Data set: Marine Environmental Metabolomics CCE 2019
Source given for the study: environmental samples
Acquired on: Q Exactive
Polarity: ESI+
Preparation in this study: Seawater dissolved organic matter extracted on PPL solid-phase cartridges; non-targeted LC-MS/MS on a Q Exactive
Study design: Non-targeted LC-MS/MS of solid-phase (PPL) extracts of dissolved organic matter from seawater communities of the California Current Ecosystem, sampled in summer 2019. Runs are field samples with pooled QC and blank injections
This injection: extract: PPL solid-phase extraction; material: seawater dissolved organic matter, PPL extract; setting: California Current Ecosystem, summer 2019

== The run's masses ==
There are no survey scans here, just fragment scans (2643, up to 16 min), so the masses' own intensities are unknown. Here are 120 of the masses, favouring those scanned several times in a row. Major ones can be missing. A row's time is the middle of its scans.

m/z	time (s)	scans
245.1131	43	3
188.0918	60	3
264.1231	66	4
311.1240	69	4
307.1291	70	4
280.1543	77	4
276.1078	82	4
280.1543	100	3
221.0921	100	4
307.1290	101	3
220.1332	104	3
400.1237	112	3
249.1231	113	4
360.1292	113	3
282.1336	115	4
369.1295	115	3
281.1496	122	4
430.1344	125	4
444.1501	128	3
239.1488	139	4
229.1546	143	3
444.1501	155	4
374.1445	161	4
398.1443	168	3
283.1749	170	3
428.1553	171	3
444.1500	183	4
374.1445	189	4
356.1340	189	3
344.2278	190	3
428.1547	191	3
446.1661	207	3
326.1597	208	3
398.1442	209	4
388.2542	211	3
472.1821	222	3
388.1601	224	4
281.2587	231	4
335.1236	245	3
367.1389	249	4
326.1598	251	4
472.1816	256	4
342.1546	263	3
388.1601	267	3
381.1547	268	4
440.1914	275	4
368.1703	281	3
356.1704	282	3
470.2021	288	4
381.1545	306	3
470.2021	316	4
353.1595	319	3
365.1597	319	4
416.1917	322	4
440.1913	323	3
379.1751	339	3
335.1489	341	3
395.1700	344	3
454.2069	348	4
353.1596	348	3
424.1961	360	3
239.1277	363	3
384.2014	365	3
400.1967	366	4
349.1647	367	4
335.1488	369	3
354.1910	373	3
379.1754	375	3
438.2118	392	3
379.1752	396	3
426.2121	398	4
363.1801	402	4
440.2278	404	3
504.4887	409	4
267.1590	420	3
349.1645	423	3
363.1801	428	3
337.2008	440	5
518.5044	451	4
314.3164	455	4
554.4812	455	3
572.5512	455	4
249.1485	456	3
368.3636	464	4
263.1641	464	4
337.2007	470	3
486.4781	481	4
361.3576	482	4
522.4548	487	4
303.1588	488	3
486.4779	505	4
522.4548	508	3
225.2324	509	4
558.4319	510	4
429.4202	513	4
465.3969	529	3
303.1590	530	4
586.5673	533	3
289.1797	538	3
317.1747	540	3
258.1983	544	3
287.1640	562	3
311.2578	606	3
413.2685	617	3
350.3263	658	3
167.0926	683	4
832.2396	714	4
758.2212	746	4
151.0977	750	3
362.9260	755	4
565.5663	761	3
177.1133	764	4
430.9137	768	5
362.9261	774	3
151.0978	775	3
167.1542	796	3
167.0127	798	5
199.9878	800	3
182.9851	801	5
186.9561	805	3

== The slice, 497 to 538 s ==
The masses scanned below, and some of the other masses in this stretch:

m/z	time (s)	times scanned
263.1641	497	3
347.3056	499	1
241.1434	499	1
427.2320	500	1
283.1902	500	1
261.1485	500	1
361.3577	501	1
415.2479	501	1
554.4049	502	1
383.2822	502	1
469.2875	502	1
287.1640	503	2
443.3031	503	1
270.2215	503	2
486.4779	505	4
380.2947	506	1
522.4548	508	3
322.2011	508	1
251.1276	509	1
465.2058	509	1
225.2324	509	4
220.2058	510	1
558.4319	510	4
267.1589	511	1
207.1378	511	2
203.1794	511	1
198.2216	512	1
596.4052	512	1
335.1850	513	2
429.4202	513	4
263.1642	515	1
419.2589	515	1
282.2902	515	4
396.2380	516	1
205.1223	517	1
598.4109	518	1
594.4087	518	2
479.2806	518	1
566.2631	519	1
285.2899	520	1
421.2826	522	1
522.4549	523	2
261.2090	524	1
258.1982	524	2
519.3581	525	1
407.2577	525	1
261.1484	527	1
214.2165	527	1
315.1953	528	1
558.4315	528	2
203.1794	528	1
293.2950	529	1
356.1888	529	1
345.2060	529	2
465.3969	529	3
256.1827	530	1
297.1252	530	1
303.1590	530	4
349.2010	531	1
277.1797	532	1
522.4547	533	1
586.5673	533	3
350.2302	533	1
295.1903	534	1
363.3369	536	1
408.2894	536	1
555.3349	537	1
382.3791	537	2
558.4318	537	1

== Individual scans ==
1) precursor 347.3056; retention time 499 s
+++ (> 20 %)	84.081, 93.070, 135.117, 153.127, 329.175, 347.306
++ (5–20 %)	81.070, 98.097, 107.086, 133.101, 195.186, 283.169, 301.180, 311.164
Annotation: Ranked ion formulas (unconfirmed): C22H39N2O+, score 0.60. Top candidate: [M+H]+ of C22H38N2O. Assuming C22H39N2O+: assigned ions: 195.186 C12H23N2+, 153.127 C10H17O+, 135.117 C10H15+, 107.086 C8H11+, 98.097 C6H12N+, 93.070 C7H9+, 84.081 C5H10N+, 81.070 C6H9+. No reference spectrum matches.

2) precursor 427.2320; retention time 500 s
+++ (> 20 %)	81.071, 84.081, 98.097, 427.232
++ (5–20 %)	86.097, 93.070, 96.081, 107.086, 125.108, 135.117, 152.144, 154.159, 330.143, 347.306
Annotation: Fragments with one fitting formula: 152.144 C10H18N+, 135.117 C10H15+, 125.108 C7H13N2+, 107.086 C8H11+, 98.097 C6H12N+, 96.081 C6H10N+, 93.070 C7H9+, 86.097 C5H12N+, 84.081 C5H10N+, 81.071 C6H9+. No formula scored well. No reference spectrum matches.

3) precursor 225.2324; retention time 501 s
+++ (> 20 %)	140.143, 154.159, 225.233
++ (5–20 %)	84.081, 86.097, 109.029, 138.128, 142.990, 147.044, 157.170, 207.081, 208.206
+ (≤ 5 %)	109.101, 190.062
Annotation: C14H29N2+; most likely C14H28N2 as [M+H]+. No structure assigned. (p = 0.91).
Peak formulas, by exact mass: 225.233 C14H29N2+ precursor | 208.206 C14H26N+ (NH3 lost) | 157.170 C9H21N2+ (C5H8 lost) | 154.159 C10H20N+ (C4H9N lost) | 140.143 C9H18N+ (C5H11N lost) | 138.128 C9H16N+ (C5H13N lost) | 109.101 C8H13+ | 86.097 C5H12N+ | 84.081 C5H10N+

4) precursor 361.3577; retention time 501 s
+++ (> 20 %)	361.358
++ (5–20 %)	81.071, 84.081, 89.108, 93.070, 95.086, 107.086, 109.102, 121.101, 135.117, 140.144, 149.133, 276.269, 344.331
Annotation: Ion formula probably C24H45N2+. (p = 0.86).
Peak formulas, by exact mass: 361.358 C24H45N2+ precursor | 344.331 C24H42N+ (NH3 lost) | 276.269 C19H34N+ (C5H11N lost) | 149.133 C11H17+ | 140.144 C9H18N+ | 135.117 C10H15+ | 109.102 C8H13+ | 107.086 C8H11+ | 95.086 C7H11+ | 93.070 C7H9+ | 89.108 C4H13N2+ | 84.081 C5H10N+ | 81.071 C6H9+

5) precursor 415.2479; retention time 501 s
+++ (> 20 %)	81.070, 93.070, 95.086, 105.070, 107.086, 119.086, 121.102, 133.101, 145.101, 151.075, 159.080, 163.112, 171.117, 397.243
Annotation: C25H35O5+; most likely C25H34O5 as [M+H]+. No structure assigned. (p = 0.80).
Peak formulas, by exact mass: 171.117 C13H15+ | 163.112 C11H15O+ | 159.080 C11H11O+ | 151.075 C9H11O2+ | 119.086 C9H11+ | 107.086 C8H11+ | 105.070 C8H9+ | 95.086 C7H11+ | 93.070 C7H9+ | 81.070 C6H9+

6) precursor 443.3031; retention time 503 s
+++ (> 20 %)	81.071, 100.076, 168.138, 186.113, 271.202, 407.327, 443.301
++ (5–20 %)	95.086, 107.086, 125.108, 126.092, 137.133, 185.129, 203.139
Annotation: Mass differences fit HCl to 407.327. Fragments with one fitting formula: 168.138 C10H18NO+, 137.133 C10H17+, 126.092 C7H12NO+, 125.108 C7H13N2+, 107.086 C8H11+, 100.076 C5H10NO+, 95.086 C7H11+, 81.071 C6H9+. No formula scored well. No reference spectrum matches.

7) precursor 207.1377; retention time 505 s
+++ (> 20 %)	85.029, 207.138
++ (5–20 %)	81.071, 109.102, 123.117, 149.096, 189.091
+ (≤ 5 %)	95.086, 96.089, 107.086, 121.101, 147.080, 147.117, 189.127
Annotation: Ion formula C13H19O2+; adduct and structure open. (p = 0.99).
Peak formulas, by exact mass: 207.138 C13H19O2+ precursor | 189.127 C13H17O+ (H2O lost) | 149.096 C10H13O+ (C3H6O lost) | 147.117 C11H15+ (C2H4O2 lost) | 147.080 C10H11O+ (C3H8O lost) | 123.117 C9H15+ (C4H4O2 lost) | 109.102 C8H13+ (C5H6O2 lost) | 107.086 C8H11+ | 95.086 C7H11+ | 85.029 C4H5O2+ | 81.071 C6H9+

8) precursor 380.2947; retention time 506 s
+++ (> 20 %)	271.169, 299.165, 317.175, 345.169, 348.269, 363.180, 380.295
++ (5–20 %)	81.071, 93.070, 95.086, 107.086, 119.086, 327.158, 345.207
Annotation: Ion formula probably C26H38NO+.

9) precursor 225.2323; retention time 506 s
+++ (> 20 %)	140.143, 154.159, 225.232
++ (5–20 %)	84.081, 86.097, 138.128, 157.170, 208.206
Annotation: C14H29N2+; most likely C14H28N2 as [M+H]+. No structure assigned. (p = 0.96).
Peak formulas, by exact mass: 225.232 C14H29N2+ precursor | 208.206 C14H26N+ (NH3 lost) | 157.170 C9H21N2+ (C5H8 lost) | 154.159 C10H20N+ (C4H9N lost) | 140.143 C9H18N+ (C5H11N lost) | 138.128 C9H16N+ (C5H13N lost) | 86.097 C5H12N+ | 84.081 C5H10N+

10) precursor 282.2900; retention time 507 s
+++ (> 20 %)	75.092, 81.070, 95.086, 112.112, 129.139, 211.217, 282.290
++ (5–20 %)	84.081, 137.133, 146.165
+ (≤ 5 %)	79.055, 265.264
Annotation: C17H36N3+; most likely C17H35N3 as [M+H]+. No structure assigned. (p = 0.99).
Candidates for C17H35N3 [M+H]+, with the chance of each: 8% CC(C)=CCCC(C)=CCNCCCNCCCCN (in silico) | 6% CC(C)=CCCC(C)=CCNCCCCNCCCN (in silico) | 86% not listed
Peak formulas, by exact mass: 282.290 C17H36N3+ precursor | 265.264 C17H33N2+ (NH3 lost) | 211.217 C13H27N2+ (C4H9N lost) | 146.165 C7H20N3+ | 137.133 C10H17+ | 129.139 C7H17N2+ | 112.112 C7H14N+ | 95.086 C7H11+ | 84.081 C5H10N+ | 81.070 C6H9+ | 79.055 C6H7+ | 75.092 C3H11N2+

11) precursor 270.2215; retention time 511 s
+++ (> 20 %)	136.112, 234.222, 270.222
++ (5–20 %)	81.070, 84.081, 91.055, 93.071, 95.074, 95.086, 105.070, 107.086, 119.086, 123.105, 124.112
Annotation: Ion formula C19H28N+; adduct and structure open. (p = 0.98).
Peak formulas, by exact mass: 270.222 C19H28N+ precursor | 136.112 C9H14N+ | 124.112 C8H14N+ | 119.086 C9H11+ | 107.086 C8H11+ | 105.070 C8H9+ | 95.086 C7H11+ | 93.071 C7H9+ | 91.055 C7H7+ | 84.081 C5H10N+ | 81.070 C6H9+

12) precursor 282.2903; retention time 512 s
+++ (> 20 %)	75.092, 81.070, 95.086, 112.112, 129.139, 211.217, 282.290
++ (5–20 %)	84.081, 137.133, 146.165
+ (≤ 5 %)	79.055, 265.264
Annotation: Ion formula C17H36N3+; adduct and structure open. (p = 1.00).
Peak formulas, by exact mass: 282.290 C17H36N3+ precursor | 265.264 C17H33N2+ (NH3 lost) | 211.217 C13H27N2+ (C4H9N lost) | 146.165 C7H20N3+ | 137.133 C10H17+ | 129.139 C7H17N2+ | 112.112 C7H14N+ | 95.086 C7H11+ | 84.081 C5H10N+ | 81.070 C6H9+ | 79.055 C6H7+ | 75.092 C3H11N2+

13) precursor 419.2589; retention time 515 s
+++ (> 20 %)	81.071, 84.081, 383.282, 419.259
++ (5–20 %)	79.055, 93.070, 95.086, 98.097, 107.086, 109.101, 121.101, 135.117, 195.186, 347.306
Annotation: Mass differences fit HCl to 383.282. Fragments with one fitting formula: 135.117 C10H15+, 109.101 C8H13+, 107.086 C8H11+, 98.097 C6H12N+, 95.086 C7H11+, 93.070 C7H9+, 84.081 C5H10N+, 81.071 C6H9+. No formula scored well. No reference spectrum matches.

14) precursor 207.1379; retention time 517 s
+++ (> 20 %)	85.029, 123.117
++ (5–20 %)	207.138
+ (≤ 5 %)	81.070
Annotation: Ion formula C13H19O2+; adduct and structure open. (p = 1.00).
Peak formulas, by exact mass: 207.138 C13H19O2+ precursor | 123.117 C9H15+ (C4H4O2 lost) | 85.029 C4H5O2+ | 81.070 C6H9+

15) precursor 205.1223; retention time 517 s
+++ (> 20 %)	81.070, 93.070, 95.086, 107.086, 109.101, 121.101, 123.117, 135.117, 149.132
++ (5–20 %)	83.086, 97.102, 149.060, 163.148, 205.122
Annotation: Ion formula C13H17O2+; adduct and structure open. (p = 0.99).
Peak formulas, by exact mass: 205.122 C13H17O2+ precursor | 149.132 C11H17+ (C2O2 lost) | 149.060 C9H9O2+ (C4H8 lost) | 135.117 C10H15+ (C3H2O2 lost) | 123.117 C9H15+ (C4H2O2 lost) | 109.101 C8H13+ (C5H4O2 lost) | 107.086 C8H11+ (C5H6O2 lost) | 97.102 C7H13+ | 95.086 C7H11+ | 93.070 C7H9+ | 83.086 C6H11+ | 81.070 C6H9+

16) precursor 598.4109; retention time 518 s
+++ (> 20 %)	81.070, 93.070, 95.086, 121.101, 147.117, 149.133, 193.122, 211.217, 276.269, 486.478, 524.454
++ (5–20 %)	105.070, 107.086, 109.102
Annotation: Fragments with one fitting formula: 149.133 C11H17+, 147.117 C11H15+, 109.102 C8H13+, 107.086 C8H11+, 105.070 C8H9+, 95.086 C7H11+, 93.070 C7H9+, 81.070 C6H9+. Ranked ion formulas (unconfirmed): C36H56NO6+, score 0.36. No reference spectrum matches.

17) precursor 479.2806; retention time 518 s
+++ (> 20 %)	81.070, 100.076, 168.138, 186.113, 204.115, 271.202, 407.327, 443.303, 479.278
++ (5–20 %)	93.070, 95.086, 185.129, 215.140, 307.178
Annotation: Fragments with one fitting formula: 168.138 C10H18NO+, 100.076 C5H10NO+, 95.086 C7H11+, 93.070 C7H9+, 81.070 C6H9+. No formula scored well. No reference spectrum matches.

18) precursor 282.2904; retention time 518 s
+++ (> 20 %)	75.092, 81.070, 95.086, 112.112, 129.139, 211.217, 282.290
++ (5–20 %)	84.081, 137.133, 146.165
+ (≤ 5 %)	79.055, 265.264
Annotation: C17H36N3+; most likely C17H35N3 as [M+H]+. No structure assigned. (p = 0.99).
Candidates for C17H35N3 [M+H]+, with the chance of each: 8% CC(C)=CCCC(C)=CCNCCCNCCCCN (in silico) | 6% CC(C)=CCCC(C)=CCNCCCCNCCCN (in silico) | 86% not listed
Peak formulas, by exact mass: 282.290 C17H36N3+ precursor | 265.264 C17H33N2+ (NH3 lost) | 211.217 C13H27N2+ (C4H9N lost) | 146.165 C7H20N3+ | 137.133 C10H17+ | 129.139 C7H17N2+ | 112.112 C7H14N+ | 95.086 C7H11+ | 84.081 C5H10N+ | 81.070 C6H9+ | 79.055 C6H7+ | 75.092 C3H11N2+

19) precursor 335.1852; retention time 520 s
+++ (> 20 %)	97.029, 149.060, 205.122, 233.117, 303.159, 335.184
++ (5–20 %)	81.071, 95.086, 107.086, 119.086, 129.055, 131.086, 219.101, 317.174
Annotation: Ion formula C19H27O5+; adduct and structure open. (p = 1.00).
Peak formulas, by exact mass: 335.184 C19H27O5+ precursor | 233.117 C14H17O3+ | 205.122 C13H17O2+ | 149.060 C9H9O2+ | 131.086 C10H11+ | 129.055 C6H9O3+ | 119.086 C9H11+ | 107.086 C8H11+ | 97.029 C5H5O2+ | 95.086 C7H11+ | 81.071 C6H9+

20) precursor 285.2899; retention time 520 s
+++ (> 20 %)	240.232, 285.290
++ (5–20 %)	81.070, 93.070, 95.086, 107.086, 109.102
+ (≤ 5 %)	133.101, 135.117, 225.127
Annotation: Likely N-[3-(Dimethylamino)propyl]dodecanamide, CCCCCCCCCCCC(=O)NCCCN(C)C or a close isomer (C17H36N2O, [M+H]+). (p = 0.73).
Peak formulas, by exact mass: 285.290 C17H37N2O+ precursor | 240.232 C15H30NO+ (C2H7N lost) | 135.117 C10H15+ | 109.102 C8H13+ | 107.086 C8H11+ | 95.086 C7H11+ | 93.070 C7H9+ | 81.070 C6H9+

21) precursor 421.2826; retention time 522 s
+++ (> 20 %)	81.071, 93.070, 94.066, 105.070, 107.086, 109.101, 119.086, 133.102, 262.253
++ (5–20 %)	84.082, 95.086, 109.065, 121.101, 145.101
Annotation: Ion formula probably C20H42N2O5P+. This scan alone may not settle the call. (p = 0.69).
Peak formulas, by exact mass: 262.253 C18H32N+ | 119.086 C9H11+ | 109.101 C8H13+ | 109.065 C7H9O+ | 107.086 C8H11+ | 105.070 C8H9+ | 95.086 C7H11+ | 94.066 C6H8N+ | 93.070 C7H9+ | 84.082 C5H10N+ | 81.071 C6H9+

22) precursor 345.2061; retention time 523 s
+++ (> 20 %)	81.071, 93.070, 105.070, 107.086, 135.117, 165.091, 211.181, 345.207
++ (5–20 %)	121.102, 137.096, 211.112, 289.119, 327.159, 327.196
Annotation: Ion formula C21H29O4+; adduct and structure open. (p = 1.00).
Peak formulas, by exact mass: 345.207 C21H29O4+ precursor | 327.196 C21H27O3+ (H2O lost) | 211.112 C15H15O+ | 165.091 C10H13O2+ | 137.096 C9H13O+ | 135.117 C10H15+ | 107.086 C8H11+ | 105.070 C8H9+ | 93.070 C7H9+ | 81.071 C6H9+

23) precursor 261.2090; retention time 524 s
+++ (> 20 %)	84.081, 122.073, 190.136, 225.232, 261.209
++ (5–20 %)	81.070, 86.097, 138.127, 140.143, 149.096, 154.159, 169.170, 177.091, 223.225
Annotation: Mass differences fit HCl to 225.232. Fragments with one fitting formula: 140.143 C9H18N+, 86.097 C5H12N+, 84.081 C5H10N+. No formula scored well. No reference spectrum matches.

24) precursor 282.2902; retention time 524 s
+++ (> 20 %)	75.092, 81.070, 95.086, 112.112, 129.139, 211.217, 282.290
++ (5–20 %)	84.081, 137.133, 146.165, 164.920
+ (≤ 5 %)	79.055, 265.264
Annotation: C17H36N3+; most likely C17H35N3 as [M+H]+. No structure assigned. (p = 0.99).
Candidates for C17H35N3 [M+H]+, with the chance of each: 8% CC(C)=CCCC(C)=CCNCCCNCCCCN (in silico) | 6% CC(C)=CCCC(C)=CCNCCCCNCCCN (in silico) | 86% not listed
Peak formulas, by exact mass: 282.290 C17H36N3+ precursor | 211.217 C13H27N2+ (C4H9N lost) | 146.165 C7H20N3+ | 137.133 C10H17+ | 129.139 C7H17N2+ | 112.112 C7H14N+ | 95.086 C7H11+ | 84.081 C5H10N+ | 81.070 C6H9+ | 79.055 C6H7+ | 75.092 C3H11N2+

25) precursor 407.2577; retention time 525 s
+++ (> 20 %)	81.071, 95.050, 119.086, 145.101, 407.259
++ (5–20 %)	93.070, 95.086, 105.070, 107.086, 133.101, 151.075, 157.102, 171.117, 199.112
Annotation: Ion formula probably C27H35O3+. (p = 0.84).
Peak formulas, by exact mass: 407.259 C27H35O3+ precursor | 199.112 C14H15O+ | 171.117 C13H15+ | 157.102 C12H13+ | 119.086 C9H11+ | 107.086 C8H11+ | 105.070 C8H9+ | 95.086 C7H11+ | 95.050 C6H7O+ | 93.070 C7H9+ | 81.071 C6H9+

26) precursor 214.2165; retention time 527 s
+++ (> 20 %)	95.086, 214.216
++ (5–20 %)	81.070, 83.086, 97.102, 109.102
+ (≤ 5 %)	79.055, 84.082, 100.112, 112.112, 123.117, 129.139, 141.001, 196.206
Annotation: C13H28NO+; most likely C13H27NO as [M+H]+. No structure assigned. (p = 0.97).
Candidates for C13H27NO [M+H]+, with the chance of each: 23% 2-aminotridec-4-en-1-ol, CCCCCCCCC=CCC(N)CO | 13% 13-aminotridecan-2-one, CC(=O)CCCCCCCCCCCN | 8% 11-(oxiran-2-yl)undecan-1-amine, NCCCCCCCCCCCC1CO1 | 56% not listed
Peak formulas, by exact mass: 214.216 C13H28NO+ precursor | 196.206 C13H26N+ (H2O lost) | 112.112 C7H14N+ | 109.102 C8H13+ | 100.112 C6H14N+ | 97.102 C7H13+ | 95.086 C7H11+ | 84.082 C5H10N+ | 83.086 C6H11+ | 81.070 C6H9+ | 79.055 C6H7+

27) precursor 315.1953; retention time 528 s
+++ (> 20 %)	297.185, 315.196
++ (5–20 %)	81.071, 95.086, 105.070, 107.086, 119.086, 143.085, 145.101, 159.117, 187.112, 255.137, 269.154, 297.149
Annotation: Ion formula C20H27O3+; adduct and structure open. (p = 1.00).
Peak formulas, by exact mass: 315.196 C20H27O3+ precursor | 297.185 C20H25O2+ (H2O lost) | 269.154 C18H21O2+ (C2H6O lost) | 187.112 C13H15O+ | 159.117 C12H15+ | 143.085 C11H11+ | 119.086 C9H11+ | 107.086 C8H11+ | 105.070 C8H9+ | 95.086 C7H11+ | 81.071 C6H9+

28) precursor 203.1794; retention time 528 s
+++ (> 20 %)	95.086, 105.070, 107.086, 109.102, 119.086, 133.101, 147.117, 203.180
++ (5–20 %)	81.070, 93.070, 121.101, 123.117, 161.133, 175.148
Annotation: Ion formula C15H23+; adduct and structure open. (p = 1.00).
Peak formulas, by exact mass: 203.180 C15H23+ precursor | 175.148 C13H19+ (C2H4 lost) | 161.133 C12H17+ (C3H6 lost) | 147.117 C11H15+ (C4H8 lost) | 123.117 C9H15+ (C6H8 lost) | 119.086 C9H11+ (C6H12 lost) | 109.102 C8H13+ (C7H10 lost) | 107.086 C8H11+ (C7H12 lost) | 105.070 C8H9+ (C7H14 lost) | 95.086 C7H11+ | 93.070 C7H9+ | 81.070 C6H9+

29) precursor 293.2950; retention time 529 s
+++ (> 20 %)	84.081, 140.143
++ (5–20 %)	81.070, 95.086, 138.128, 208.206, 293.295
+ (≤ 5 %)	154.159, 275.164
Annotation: C19H37N2+; most likely C19H36N2 as [M+H]+. No structure assigned. (p = 0.83).
Candidates for C19H36N2 [M+H]+, with the chance of each: 7% CC(C)=CCCC(C)=CCNC1CC(C)(C)NC(C)(C)C1 (in silico) | 6% CC1(C)CC(NC2CC3CCC2(C)C3(C)C)CC(C)(C)N1 | 4% CC1(C)CC(NC2C3(C)CCC(C3)C2(C)C)CC(C)(C)N1 | 83% not listed
Peak formulas, by exact mass: 293.295 C19H37N2+ precursor | 208.206 C14H26N+ (C5H11N lost) | 154.159 C10H20N+ | 140.143 C9H18N+ | 138.128 C9H16N+ | 95.086 C7H11+ | 84.081 C5H10N+ | 81.070 C6H9+

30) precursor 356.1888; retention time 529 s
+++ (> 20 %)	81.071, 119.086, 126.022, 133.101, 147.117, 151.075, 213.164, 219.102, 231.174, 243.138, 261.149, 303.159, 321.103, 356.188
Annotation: Ion formula probably C18H30NO4S+. (p = 0.76).
Peak formulas, by exact mass: 356.188 C18H30NO4S+ precursor | 261.149 C16H21O3+ | 243.138 C16H19O2+ | 231.174 C16H23O+ | 219.102 C13H15O3+ | 213.164 C16H21+ | 151.075 C9H11O2+ | 147.117 C11H15+ | 126.022 C2H8NO3S+ | 119.086 C9H11+ | 81.071 C6H9+

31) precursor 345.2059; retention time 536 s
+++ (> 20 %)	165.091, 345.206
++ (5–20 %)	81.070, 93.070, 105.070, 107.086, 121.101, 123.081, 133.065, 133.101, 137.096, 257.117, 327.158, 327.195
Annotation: Ion formula C21H29O4+; adduct and structure open. (p = 1.00).
Peak formulas, by exact mass: 345.206 C21H29O4+ precursor | 327.195 C21H27O3+ (H2O lost) | 257.117 C16H17O3+ (C5H12O lost) | 165.091 C10H13O2+ | 137.096 C9H13O+ | 133.065 C9H9O+ | 123.081 C8H11O+ | 107.086 C8H11+ | 105.070 C8H9+ | 93.070 C7H9+ | 81.070 C6H9+

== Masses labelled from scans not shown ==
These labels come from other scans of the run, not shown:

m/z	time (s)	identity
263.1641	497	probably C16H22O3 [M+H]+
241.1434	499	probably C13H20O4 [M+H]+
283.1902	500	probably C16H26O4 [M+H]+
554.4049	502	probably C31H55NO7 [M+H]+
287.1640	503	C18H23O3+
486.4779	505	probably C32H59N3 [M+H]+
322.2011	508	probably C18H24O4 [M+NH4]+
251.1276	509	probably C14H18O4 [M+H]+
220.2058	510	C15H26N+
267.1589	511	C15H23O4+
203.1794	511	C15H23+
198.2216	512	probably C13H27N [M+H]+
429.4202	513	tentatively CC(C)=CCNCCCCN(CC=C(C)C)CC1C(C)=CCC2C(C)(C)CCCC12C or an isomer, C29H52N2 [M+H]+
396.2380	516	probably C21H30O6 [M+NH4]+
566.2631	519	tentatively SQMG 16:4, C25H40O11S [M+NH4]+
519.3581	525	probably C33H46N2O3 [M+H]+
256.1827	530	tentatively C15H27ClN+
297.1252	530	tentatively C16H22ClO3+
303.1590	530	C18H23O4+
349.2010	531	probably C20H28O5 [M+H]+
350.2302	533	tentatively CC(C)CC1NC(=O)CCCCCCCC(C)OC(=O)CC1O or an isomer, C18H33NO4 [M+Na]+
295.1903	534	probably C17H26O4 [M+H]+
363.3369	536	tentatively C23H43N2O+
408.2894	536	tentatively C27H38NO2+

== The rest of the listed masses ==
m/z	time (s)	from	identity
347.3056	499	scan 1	unknown
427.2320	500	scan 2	unknown
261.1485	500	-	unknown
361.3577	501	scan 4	tentatively C24H45N2+
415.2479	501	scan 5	probably C25H34O5 [M+H]+
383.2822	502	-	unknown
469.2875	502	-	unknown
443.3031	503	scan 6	unknown
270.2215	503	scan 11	C19H28N+
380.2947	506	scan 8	tentatively C26H38NO+
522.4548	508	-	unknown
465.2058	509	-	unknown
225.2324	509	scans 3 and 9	probably C14H28N2 [M+H]+
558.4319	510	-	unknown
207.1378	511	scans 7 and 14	C13H19O2+
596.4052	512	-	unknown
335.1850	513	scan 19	C19H27O5+
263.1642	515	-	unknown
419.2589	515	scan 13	unknown
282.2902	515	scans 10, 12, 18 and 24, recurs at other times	probably C17H35N3 [M+H]+ (perhaps background, or a peak's tail)
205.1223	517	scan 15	C13H17O2+
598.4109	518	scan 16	unknown
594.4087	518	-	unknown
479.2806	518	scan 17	unknown
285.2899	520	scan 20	likely N-[3-(Dimethylamino)propyl]dodecanamide or an isomer, C17H36N2O [M+H]+, usually a lab contaminant
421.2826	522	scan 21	tentatively C20H42N2O5P+
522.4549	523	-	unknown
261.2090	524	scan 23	unknown
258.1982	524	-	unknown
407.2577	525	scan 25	tentatively C27H35O3+
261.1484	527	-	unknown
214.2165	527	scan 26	probably C13H27NO [M+H]+
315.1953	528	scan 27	C20H27O3+
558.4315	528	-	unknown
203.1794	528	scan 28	C15H23+
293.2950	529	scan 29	probably C19H36N2 [M+H]+
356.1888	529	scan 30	tentatively C18H30NO4S+
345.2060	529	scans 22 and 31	C21H29O4+
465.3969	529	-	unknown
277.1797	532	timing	probably [M+H-H2O]+ of the molecule that gives 295.1903 (C17H26O4)
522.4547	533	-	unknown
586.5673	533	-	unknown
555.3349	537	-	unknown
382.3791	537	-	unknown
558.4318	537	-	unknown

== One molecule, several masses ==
- At 534 s, 2 masses probably come from one molecule, C17H26O4: 295.1903 [M+H]+ and 277.1797 [M+H-H2O]+.